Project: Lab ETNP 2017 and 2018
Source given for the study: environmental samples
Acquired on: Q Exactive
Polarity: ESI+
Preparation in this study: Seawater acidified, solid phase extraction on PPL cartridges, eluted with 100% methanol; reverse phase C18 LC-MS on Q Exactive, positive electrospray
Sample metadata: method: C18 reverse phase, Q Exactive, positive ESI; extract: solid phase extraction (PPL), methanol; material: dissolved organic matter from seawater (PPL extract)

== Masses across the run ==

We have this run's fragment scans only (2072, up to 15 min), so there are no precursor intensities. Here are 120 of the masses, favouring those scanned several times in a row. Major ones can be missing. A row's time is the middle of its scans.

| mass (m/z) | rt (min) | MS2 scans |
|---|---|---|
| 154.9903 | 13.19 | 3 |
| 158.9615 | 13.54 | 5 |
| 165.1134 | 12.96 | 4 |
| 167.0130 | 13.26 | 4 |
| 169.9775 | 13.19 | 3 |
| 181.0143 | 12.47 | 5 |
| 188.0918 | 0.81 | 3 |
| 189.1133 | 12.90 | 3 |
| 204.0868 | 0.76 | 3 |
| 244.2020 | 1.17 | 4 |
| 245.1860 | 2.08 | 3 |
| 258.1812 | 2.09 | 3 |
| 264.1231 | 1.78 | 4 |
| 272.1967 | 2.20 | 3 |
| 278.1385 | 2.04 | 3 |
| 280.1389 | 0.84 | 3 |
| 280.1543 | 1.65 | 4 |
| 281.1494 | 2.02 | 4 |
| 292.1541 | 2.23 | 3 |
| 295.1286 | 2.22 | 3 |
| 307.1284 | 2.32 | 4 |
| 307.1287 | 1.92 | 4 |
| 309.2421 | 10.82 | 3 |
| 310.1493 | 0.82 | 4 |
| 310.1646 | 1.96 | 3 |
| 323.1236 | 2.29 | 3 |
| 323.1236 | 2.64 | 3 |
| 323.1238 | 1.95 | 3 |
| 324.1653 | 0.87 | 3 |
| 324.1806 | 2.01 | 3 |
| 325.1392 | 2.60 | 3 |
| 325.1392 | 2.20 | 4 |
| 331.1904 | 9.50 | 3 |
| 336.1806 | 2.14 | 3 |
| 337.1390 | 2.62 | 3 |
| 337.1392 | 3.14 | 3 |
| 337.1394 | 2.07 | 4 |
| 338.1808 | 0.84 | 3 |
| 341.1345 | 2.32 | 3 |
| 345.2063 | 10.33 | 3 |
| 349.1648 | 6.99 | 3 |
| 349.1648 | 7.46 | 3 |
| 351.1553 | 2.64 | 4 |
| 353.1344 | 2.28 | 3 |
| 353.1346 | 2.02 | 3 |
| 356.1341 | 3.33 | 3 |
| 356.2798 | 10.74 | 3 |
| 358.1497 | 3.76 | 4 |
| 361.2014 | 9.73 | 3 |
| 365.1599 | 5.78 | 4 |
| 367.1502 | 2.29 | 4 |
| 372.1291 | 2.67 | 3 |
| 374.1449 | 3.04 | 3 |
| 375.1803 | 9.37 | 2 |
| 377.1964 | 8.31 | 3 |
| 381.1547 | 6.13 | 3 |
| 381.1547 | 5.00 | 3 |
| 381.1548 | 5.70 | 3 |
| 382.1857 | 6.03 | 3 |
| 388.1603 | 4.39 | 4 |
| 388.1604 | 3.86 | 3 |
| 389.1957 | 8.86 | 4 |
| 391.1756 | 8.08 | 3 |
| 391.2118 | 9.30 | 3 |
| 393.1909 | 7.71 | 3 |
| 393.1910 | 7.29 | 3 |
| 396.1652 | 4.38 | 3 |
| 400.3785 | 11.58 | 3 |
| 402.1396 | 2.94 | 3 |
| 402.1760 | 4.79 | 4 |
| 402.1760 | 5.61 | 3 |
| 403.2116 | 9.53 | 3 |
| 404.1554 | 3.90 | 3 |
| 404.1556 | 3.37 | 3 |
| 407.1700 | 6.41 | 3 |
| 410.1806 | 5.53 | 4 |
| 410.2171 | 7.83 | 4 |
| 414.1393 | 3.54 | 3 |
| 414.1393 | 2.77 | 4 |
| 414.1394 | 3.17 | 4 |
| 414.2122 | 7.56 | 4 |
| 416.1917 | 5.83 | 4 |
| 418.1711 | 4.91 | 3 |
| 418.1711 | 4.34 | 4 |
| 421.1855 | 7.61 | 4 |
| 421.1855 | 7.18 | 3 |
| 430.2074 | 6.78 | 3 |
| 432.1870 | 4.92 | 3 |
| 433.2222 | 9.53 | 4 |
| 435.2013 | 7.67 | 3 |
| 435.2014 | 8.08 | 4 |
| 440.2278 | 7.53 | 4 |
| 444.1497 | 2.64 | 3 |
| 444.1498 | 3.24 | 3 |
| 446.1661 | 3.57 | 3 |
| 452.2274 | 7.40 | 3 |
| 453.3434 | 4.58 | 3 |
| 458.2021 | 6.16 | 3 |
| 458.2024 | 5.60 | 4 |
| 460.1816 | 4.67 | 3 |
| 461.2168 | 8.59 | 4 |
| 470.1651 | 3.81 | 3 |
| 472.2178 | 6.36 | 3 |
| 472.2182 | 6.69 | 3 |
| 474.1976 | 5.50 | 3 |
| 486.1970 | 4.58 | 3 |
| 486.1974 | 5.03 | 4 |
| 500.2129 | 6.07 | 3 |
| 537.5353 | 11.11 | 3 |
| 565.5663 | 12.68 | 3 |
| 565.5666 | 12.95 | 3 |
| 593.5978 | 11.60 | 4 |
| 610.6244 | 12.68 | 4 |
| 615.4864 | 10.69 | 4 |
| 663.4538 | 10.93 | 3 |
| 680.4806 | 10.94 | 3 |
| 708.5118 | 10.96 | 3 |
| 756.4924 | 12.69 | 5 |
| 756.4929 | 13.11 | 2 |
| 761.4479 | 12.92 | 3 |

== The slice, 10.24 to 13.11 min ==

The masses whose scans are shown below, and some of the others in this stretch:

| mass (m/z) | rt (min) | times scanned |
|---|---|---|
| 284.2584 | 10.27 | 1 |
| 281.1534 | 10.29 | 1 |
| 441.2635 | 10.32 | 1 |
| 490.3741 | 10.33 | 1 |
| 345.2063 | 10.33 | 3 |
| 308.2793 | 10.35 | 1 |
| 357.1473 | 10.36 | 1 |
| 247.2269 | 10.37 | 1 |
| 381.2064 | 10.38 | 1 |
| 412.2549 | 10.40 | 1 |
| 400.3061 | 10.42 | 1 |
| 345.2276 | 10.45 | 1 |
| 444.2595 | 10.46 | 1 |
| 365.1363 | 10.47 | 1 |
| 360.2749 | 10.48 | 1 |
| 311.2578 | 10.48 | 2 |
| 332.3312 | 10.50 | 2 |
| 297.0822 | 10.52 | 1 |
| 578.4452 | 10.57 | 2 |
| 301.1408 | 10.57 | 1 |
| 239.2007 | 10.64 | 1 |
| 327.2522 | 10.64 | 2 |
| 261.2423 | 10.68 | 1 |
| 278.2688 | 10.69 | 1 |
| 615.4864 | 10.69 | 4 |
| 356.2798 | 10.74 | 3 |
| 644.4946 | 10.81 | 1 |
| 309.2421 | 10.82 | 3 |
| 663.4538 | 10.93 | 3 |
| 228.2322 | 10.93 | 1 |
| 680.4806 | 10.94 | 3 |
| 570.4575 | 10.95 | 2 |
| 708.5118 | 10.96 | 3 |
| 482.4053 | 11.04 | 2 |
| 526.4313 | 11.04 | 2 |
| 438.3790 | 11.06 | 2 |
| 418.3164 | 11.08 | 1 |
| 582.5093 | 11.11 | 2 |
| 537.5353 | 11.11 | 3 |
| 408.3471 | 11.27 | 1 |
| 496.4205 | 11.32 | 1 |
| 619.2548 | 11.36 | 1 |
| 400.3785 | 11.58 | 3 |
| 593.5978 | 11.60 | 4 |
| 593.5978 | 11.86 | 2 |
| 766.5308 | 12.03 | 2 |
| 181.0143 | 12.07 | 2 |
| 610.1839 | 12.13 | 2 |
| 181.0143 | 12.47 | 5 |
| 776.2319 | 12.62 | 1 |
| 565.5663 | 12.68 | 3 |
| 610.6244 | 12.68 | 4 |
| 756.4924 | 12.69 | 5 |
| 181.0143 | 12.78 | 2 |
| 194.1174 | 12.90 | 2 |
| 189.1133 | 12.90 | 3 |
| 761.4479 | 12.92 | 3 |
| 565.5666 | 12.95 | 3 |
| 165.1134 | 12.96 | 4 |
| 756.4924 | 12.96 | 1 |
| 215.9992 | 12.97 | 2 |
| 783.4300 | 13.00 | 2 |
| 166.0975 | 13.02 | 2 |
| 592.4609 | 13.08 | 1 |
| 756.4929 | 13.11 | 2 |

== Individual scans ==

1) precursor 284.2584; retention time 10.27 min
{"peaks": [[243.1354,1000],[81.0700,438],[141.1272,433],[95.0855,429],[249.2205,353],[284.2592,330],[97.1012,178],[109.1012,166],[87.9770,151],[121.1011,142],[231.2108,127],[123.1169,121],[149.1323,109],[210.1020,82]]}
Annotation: The ion is C17H34NO2+.
Fragment ions:
284.2592 = precursor
249.2205 = C17H29O+ (loss of H2O + NH3)
231.2108 = C17H27+ (loss of 2 H2O + NH3)
149.1323 = C11H17+
141.1272 = C9H17O+ (loss of C8H17NO)
123.1169 = C9H15+ (loss of C8H19NO2)
121.1011 = C9H13+
109.1012 = C8H13+ (loss of C9H21NO2)
97.1012 = C7H13+ (loss of C10H21NO2)
95.0855 = C7H11+ (loss of C10H23NO2)
81.0700 = C6H9+

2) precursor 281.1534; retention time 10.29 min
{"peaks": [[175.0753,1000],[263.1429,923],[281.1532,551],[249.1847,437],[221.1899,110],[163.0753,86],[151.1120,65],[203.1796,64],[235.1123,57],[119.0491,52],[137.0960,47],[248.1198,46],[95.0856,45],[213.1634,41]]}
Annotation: C19H21O2+; most likely C19H20O2 as [M+H]+. No structure assigned.
Fragment ions:
281.1532 = precursor
263.1429 = C19H19O+ (loss of H2O)
235.1123 = C17H15O+ (loss of C2H6O)
175.0753 = C11H11O2+ (loss of C8H10)
163.0753 = C10H11O2+ (loss of C9H10)
151.1120 = C10H15O+ (loss of C9H6O)
137.0960 = C9H13O+ (loss of C10H8O)
119.0491 = C8H7O+ (loss of C11H14O)
95.0856 = C7H11+ (loss of C12H10O2)

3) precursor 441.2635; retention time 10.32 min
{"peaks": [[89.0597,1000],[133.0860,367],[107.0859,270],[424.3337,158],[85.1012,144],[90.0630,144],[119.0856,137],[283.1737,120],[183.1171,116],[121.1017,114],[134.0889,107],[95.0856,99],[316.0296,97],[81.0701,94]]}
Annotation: Tentative composition C27H37O5+.
Fragment ions:
183.1171 = C14H15+
121.1017 = C9H13+
119.0856 = C9H11+
107.0859 = C8H11+
95.0856 = C7H11+
85.1012 = C6H13+
81.0701 = C6H9+

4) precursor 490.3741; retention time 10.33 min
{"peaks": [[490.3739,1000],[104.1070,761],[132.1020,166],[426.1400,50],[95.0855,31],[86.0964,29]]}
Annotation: Likely LDGCC 16:0, CCCCCCCCCCCCCCCC(=O)OCC(O)COC(OCC[N+](C)(C)C)C(=O)[O-] or a close isomer (C26H51NO7, [M+H]+).
Fragment ions:
490.3739 = precursor
132.1020 = C6H14NO2+
104.1070 = C5H14NO+
95.0855 = C7H11+

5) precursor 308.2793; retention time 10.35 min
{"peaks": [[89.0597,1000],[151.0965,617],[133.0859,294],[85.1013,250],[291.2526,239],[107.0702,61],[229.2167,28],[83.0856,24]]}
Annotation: Tentatively 2-[2-(2-decoxyethoxy)ethoxy]ethanol, CCCCCCCCCCOCCOCCOCCO or a related isomer (C16H34O4, [M+NH4]+). Class: Organooxygen compounds.
Fragment ions:
291.2526 = C16H35O4+ (loss of NH3)
151.0965 = C6H15O4+ (loss of C10H23N)
107.0702 = C4H11O3+
85.1013 = C6H13+

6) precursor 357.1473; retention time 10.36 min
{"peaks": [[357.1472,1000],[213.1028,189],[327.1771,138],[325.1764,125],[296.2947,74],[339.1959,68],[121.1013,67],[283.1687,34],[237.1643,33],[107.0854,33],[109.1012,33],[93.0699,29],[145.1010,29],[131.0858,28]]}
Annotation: By mass alone: 145.1010 C11H13+, 131.0858 C10H11+, 121.1013 C9H13+, 109.1012 C8H13+, 107.0854 C8H11+, 93.0699 C7H9+. No formula scored well. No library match.

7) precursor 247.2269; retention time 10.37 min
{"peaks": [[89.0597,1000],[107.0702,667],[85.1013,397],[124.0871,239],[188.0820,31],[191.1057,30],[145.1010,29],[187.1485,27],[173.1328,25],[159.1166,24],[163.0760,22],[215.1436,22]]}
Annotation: Tentatively 2-(2-decoxyethoxy)ethanol, CCCCCCCCCCOCCOCCO or a related isomer (C14H30O3, [M+H]+). Class: Organooxygen compounds.
Fragment ions:
107.0702 = C4H11O3+ (loss of C10H20)
85.1013 = C6H13+ (loss of C8H18O3)

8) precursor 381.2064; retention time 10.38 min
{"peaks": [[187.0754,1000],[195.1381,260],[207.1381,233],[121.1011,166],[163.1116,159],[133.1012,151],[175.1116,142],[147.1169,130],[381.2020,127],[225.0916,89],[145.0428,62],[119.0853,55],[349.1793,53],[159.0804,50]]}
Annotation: The ion is C24H29O4+.
Fragment ions:
381.2020 = precursor
349.1793 = C23H25O3+ (loss of CH4O)
225.0916 = C15H13O2+ (loss of C9H16O2)
207.1381 = C13H19O2+ (loss of C11H10O2)
195.1381 = C12H19O2+ (loss of C12H10O2)
187.0754 = C12H11O2+ (loss of C12H18O2)
175.1116 = C12H15O+
163.1116 = C11H15O+
159.0804 = C11H11O+
147.1169 = C11H15+
133.1012 = C10H13+
121.1011 = C9H13+
119.0853 = C9H11+

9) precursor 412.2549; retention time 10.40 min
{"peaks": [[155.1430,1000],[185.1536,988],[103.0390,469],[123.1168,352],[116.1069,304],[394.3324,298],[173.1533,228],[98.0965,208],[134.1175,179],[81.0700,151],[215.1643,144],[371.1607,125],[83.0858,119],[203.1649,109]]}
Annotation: The ion is C18H38NO9+.
Fragment ions:
215.1643 = C12H23O3+ (loss of C6H15NO6)
203.1649 = C11H23O3+
185.1536 = C11H21O2+
173.1533 = C10H21O2+
155.1430 = C10H19O+
123.1168 = C9H15+
103.0390 = C4H7O3+
83.0858 = C6H11+
81.0700 = C6H9+

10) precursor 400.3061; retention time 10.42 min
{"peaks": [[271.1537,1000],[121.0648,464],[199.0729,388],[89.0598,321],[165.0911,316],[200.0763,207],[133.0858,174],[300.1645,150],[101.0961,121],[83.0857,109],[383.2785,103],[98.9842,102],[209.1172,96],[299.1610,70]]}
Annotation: Tentatively Triton X-45(n=4), CC(C)(C)CC(C)(C)c1ccc(OCCOCCOCCOCCO)cc1 or a related isomer (C22H38O5, [M+NH4]+).
Chance of each structure for C22H38O5 [M+NH4]+:
Triton X-45(n=4), CC(C)(C)CC(C)(C)c1ccc(OCCOCCOCCOCCO)cc1 0.35
other 0.65
Fragment ions:
383.2785 = C22H39O5+ (loss of NH3)
271.1537 = C14H23O5+ (loss of C8H19N)
209.1172 = C12H17O3+
165.0911 = C10H13O2+
121.0648 = C8H9O+
101.0961 = C6H13O+
83.0857 = C6H11+

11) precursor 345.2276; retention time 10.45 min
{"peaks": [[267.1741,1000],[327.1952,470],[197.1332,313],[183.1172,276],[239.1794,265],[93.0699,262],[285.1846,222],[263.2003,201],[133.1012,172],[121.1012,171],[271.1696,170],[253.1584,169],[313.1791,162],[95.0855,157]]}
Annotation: The ion is C18H33O6+. Another ion of the same compound would help confirm this.

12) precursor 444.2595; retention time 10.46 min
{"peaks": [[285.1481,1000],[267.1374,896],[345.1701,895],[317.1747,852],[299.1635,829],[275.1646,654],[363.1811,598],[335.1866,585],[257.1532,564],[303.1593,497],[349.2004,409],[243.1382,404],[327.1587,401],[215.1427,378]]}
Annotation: C22H38NO8+; most likely C22H34O8 as [M+NH4]+. No structure assigned.
Fragment ions:
363.1811 = C20H27O6+
349.2004 = C20H29O5+
345.1701 = C20H25O5+
335.1866 = C19H27O5+
327.1587 = C20H23O4+
317.1747 = C19H25O4+
299.1635 = C19H23O3+
243.1382 = C16H19O2+
215.1427 = C15H19O+

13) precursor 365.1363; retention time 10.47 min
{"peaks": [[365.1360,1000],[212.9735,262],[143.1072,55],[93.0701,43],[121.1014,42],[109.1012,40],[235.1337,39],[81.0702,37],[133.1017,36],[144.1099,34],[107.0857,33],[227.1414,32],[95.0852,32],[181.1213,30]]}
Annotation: C20H22NaO5+; most likely C20H22O5 as [M+Na]+. No structure assigned. This scan alone may not settle the call.
Fragment ions:
365.1360 = precursor
235.1337 = C14H19O3+ (loss of C6H3NaO2)
181.1213 = C11H17O2+ (loss of C9H5NaO3)
143.1072 = C8H15O2+
133.1017 = C10H13+
121.1014 = C9H13+
109.1012 = C8H13+
107.0857 = C8H11+
95.0852 = C7H11+
93.0701 = C7H9+
81.0702 = C6H9+

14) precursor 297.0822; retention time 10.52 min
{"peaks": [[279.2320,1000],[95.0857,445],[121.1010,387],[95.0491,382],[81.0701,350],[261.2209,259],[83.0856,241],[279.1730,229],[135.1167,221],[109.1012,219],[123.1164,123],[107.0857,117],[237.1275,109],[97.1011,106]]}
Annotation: By mass alone: 95.0857 C7H11+, 95.0491 C6H7O+, 83.0856 C6H11+, 81.0701 C6H9+. No formula scored well. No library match.

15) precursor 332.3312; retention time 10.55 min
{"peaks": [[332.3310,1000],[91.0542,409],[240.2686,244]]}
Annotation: Benzyl-dimethyl-tetradecylammonium, CCCCCCCCCCCCCC[N+](C)(C)Cc1ccccc1 or a close isomer (C23H42N, [M]+). Class: Benzene and substituted derivatives.
Fragment ions:
332.3310 = precursor
240.2686 = C16H34N+ (loss of C7H8)
91.0542 = C7H7+

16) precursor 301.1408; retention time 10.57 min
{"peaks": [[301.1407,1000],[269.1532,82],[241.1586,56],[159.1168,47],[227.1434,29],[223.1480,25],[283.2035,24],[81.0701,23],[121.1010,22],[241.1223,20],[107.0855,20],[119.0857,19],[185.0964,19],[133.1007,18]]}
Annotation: C16H22NaO4+; most likely C16H22O4 as [M+Na]+. No structure assigned.
Fragment ions:
301.1407 = precursor
241.1223 = C16H17O2+
227.1434 = C16H19O+
185.0964 = C13H13O+
159.1168 = C12H15+ (loss of C4H7NaO4)
133.1007 = C10H13+ (loss of C6H9NaO4)
121.1010 = C9H13+ (loss of C7H9NaO4)
119.0857 = C9H11+ (loss of C7H11NaO4)
107.0855 = C8H11+ (loss of C8H11NaO4)
81.0701 = C6H9+

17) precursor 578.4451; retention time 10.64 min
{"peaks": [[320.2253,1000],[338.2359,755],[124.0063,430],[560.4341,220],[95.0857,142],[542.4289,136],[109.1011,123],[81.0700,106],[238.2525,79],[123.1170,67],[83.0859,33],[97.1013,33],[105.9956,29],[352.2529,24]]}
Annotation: C31H64NO6S+; most likely C31H63NO6S as [M+H]+. No structure assigned. Class: Fatty Acyls.
Chance of each structure for C31H63NO6S [M+H]+:
CCCCCCCCCCCCCC(O)C(=O)NC(CS(=O)(=O)O)C(O)CCCCCCCCCCCCC 0.12
CC(C)CCCCCCCCCCC(O)C(=O)NC(CS(=O)(=O)O)C(O)CCCCCCCCCCC(C)C (in silico) 0.08
other 0.80
Fragment ions:
560.4341 = C31H62NO5S+ (loss of H2O)
338.2359 = C16H36NO4S+
320.2253 = C16H34NO3S+
238.2525 = C16H32N+
124.0063 = C2H6NO3S+
123.1170 = C9H15+
109.1011 = C8H13+
95.0857 = C7H11+
81.0700 = C6H9+

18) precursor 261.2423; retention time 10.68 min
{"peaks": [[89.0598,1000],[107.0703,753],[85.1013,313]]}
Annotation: Likely 2-(2-undecoxyethoxy)ethanol, CCCCCCCCCCCOCCOCCO or a close isomer (C15H32O3, [M+H]+). Class: Organooxygen compounds.
Fragment ions:
107.0703 = C4H11O3+ (loss of C11H22)
85.1013 = C6H13+ (loss of C9H20O3)

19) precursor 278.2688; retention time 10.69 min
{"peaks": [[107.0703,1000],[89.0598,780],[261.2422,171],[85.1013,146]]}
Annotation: Comes out with scan 18, and together they fit one molecule, C15H32O3, as [M+H]+ there and [M+NH4]+ here. The ion is then C15H36NO3+.
Chance of each structure for C15H32O3 [M+NH4]+:
2-(2-undecoxyethoxy)ethanol, CCCCCCCCCCCOCCOCCO 0.40
2-[2-(9-methyldecoxy)ethoxy]ethanol, CC(C)CCCCCCCCOCCOCCO 0.05
other 0.55
Fragment ions:
261.2422 = C15H33O3+ (loss of NH3)
107.0703 = C4H11O3+ (loss of C11H25N)
85.1013 = C6H13+

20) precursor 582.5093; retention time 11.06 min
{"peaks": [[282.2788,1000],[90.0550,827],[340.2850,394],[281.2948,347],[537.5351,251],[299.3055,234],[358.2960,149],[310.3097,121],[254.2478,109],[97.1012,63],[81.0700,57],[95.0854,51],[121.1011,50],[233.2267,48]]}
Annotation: C35H68NO5+; most likely C35H67NO5 as [M+H]+. No structure assigned. Class: Carboxylic acids and derivatives.
Fragment ions:
358.2960 = C20H40NO4+
340.2850 = C20H38NO3+
310.3097 = C20H40NO+
282.2788 = C18H36NO+
254.2478 = C16H32NO+
233.2267 = C17H29+
121.1011 = C9H13+
97.1012 = C7H13+
95.0854 = C7H11+
90.0550 = C3H8NO2+
81.0700 = C6H9+

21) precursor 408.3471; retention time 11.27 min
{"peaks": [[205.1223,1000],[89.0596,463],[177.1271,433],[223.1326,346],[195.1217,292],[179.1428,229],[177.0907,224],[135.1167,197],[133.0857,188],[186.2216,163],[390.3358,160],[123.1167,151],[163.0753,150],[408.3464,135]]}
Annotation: The ion is C25H46NO3+.
Fragment ions:
408.3464 = precursor
390.3358 = C25H44NO2+ (loss of H2O)
223.1326 = C13H19O3+ (loss of C12H27N)
205.1223 = C13H17O2+
186.2216 = C12H28N+
179.1428 = C12H19O+
177.1271 = C12H17O+
177.0907 = C11H13O2+
163.0753 = C10H11O2+
135.1167 = C10H15+
123.1167 = C9H15+

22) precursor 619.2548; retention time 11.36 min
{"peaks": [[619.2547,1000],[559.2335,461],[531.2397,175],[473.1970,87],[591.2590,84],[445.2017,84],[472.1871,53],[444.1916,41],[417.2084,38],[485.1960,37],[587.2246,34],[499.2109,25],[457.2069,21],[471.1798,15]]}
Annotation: C36H35N4O6+; most likely C36H34N4O6 as [M+H]+. No structure assigned. Class: Tetrapyrroles and derivatives.
Fragment ions:
619.2547 = precursor
591.2590 = C35H35N4O5+ (loss of CO)
559.2335 = C34H31N4O4+ (loss of C2H4O2)
531.2397 = C33H31N4O3+ (loss of C3H4O3)
473.1970 = C30H25N4O2+ (loss of C6H10O4)
472.1871 = C27H26N3O5+ (loss of C9H9NO)
444.1916 = C26H26N3O4+ (loss of C10H9NO2)
417.2084 = C28H25N4+

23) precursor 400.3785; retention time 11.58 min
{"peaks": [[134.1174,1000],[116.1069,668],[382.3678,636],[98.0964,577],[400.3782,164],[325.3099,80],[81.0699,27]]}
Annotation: C24H50NO3+; most likely C24H49NO3 as [M+H]+. No structure assigned. Class: Fatty Acyls.
Chance of each structure for C24H49NO3 [M+H]+:
N,N-bis(2-hydroxypropyl)octadecanamide, CCCCCCCCCCCCCCCCCC(=O)N(CC(C)O)CC(C)O 0.23
other 0.77
Fragment ions:
400.3782 = precursor
382.3678 = C24H48NO2+ (loss of H2O)
325.3099 = C21H41O2+ (loss of C3H9NO)
134.1174 = C6H16NO2+
116.1069 = C6H14NO+
98.0964 = C6H12N+

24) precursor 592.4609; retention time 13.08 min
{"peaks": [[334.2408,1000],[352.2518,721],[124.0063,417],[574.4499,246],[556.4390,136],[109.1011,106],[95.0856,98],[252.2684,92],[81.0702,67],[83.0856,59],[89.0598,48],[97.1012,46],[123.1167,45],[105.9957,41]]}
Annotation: C32H66NO6S+; most likely C32H65NO6S as [M+H]+. No structure assigned. Class: Fatty Acyls.
Chance of each structure for C32H65NO6S [M+H]+:
CC(C)CCCCCCCCCCCC(O)C(CS(=O)(=O)O)NC(=O)C(O)CCCCCCCCCCC(C)C 0.23
CCCCCCCCCCCCCCC(O)C(CS(=O)(=O)O)NC(=O)C(O)CCCCCCCCCCCCC 0.03
other 0.74
Fragment ions:
574.4499 = C32H64NO5S+ (loss of H2O)
556.4390 = C32H62NO4S+ (loss of 2 H2O)
352.2518 = C17H38NO4S+
334.2408 = C17H36NO3S+
252.2684 = C17H34N+
124.0063 = C2H6NO3S+
123.1167 = C9H15+
109.1011 = C8H13+
105.9957 = C2H4NO2S+
97.1012 = C7H13+
95.0856 = C7H11+
83.0856 = C6H11+
81.0702 = C6H9+

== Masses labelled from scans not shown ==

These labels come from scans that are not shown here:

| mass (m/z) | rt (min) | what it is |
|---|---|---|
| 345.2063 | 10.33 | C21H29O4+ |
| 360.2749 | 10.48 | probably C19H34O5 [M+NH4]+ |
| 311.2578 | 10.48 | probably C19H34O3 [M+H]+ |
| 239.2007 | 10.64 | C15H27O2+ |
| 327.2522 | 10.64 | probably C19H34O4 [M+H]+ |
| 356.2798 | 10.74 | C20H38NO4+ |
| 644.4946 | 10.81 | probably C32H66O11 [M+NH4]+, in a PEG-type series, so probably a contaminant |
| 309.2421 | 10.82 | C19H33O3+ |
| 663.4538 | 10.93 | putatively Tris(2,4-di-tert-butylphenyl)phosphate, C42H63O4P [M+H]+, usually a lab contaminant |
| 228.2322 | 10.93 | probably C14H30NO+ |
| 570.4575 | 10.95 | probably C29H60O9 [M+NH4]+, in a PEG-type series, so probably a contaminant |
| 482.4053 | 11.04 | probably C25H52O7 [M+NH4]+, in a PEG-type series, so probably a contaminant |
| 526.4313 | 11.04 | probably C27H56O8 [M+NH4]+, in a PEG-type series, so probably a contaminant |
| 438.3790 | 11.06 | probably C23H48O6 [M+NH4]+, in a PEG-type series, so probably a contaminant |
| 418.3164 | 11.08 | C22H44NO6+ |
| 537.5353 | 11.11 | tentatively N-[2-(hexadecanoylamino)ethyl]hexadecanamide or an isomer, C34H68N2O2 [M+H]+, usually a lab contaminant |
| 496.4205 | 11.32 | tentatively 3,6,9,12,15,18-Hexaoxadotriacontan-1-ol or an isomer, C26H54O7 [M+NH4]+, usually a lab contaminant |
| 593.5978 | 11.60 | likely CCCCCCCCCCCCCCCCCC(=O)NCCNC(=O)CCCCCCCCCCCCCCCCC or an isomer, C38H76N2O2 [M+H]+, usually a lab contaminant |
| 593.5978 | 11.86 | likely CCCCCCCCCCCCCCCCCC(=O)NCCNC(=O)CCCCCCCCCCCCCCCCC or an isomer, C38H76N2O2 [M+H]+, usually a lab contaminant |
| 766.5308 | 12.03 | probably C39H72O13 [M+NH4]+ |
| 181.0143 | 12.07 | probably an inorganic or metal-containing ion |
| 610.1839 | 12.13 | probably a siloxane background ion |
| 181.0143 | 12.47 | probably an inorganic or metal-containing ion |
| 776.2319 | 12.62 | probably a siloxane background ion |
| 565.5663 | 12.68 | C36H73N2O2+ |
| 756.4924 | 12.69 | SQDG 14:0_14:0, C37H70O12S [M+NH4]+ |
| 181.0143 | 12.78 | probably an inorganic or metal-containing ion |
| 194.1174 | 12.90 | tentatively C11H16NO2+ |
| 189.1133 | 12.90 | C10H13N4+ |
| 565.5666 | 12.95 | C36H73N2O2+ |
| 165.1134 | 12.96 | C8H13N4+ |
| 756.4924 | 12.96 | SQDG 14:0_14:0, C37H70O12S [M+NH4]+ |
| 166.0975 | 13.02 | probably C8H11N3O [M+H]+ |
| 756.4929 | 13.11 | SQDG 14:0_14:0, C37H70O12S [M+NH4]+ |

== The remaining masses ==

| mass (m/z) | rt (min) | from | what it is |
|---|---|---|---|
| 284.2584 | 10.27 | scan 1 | C17H34NO2+ |
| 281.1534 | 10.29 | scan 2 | probably C19H20O2 [M+H]+ |
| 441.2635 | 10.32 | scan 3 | tentatively C27H37O5+ |
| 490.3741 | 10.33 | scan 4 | likely LDGCC 16:0 or an isomer, C26H51NO7 [M+H]+ |
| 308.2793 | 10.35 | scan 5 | tentatively 2-[2-(2-decoxyethoxy)ethoxy]ethanol or an isomer, C16H34O4 [M+NH4]+, usually a lab contaminant |
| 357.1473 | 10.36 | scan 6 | unlabelled |
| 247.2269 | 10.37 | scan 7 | tentatively 2-(2-decoxyethoxy)ethanol or an isomer, C14H30O3 [M+H]+, usually a lab contaminant |
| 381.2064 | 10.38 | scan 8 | C24H29O4+ |
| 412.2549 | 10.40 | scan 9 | C18H38NO9+ |
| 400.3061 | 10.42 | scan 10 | tentatively Triton X-45(n=4) or an isomer, C22H38O5 [M+NH4]+, usually a lab contaminant |
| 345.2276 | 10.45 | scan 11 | probably C18H33O6+ |
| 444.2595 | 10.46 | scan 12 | probably C22H34O8 [M+NH4]+ |
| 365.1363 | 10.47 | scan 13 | probably C20H22O5 [M+Na]+ |
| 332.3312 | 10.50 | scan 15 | Benzyl-dimethyl-tetradecylammonium or an isomer, C23H42N [M]+, usually a lab contaminant |
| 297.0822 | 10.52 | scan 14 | unlabelled |
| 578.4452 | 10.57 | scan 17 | probably C31H63NO6S [M+H]+ |
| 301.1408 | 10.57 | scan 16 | probably C16H22O4 [M+Na]+ |
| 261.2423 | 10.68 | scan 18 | likely 2-(2-undecoxyethoxy)ethanol or an isomer, C15H32O3 [M+H]+, usually a lab contaminant |
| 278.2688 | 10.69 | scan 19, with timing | probably [M+NH4]+ of the molecule that gives 261.2423 (likely 2-(2-undecoxyethoxy)ethanol or an isomer), usually a lab contaminant |
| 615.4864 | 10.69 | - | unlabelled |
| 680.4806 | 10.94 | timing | probably [M+NH4]+ of the molecule that gives 663.4538 (putatively Tris(2,4-di-tert-butylphenyl)phosphate), usually a lab contaminant |
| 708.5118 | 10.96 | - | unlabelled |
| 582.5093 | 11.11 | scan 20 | probably C35H67NO5 [M+H]+ |
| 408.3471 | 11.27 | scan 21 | C25H46NO3+ |
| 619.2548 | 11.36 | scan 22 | probably C36H34N4O6 [M+H]+ |
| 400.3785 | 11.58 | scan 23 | probably C24H49NO3 [M+H]+ |
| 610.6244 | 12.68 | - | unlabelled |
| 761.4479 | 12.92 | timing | probably [M+Na]+ of the molecule that gives 756.4924 (SQDG 14:0_14:0) |
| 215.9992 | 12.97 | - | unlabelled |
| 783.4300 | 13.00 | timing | probably [M+2Na-H]+ of the molecule that gives 756.4924 (SQDG 14:0_14:0) |
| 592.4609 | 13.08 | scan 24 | probably C32H65NO6S [M+H]+ |

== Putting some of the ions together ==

- At 10.68 min, 2 masses probably come from one molecule, likely 2-(2-undecoxyethoxy)ethanol or an isomer (C15H32O3), usually a lab contaminant: 261.2423 [M+H]+ and 278.2688 [M+NH4]+.
- At 10.93 min, 2 masses probably come from one molecule, putatively Tris(2,4-di-tert-butylphenyl)phosphate (C42H63O4P), usually a lab contaminant: 663.4538 [M+H]+ and 680.4806 [M+NH4]+.
- At 12.96 min, 3 masses probably come from one molecule, SQDG 14:0_14:0 (C37H70O12S): 756.4924 [M+NH4]+, 761.4479 [M+Na]+ and 783.4300 [M+2Na-H]+.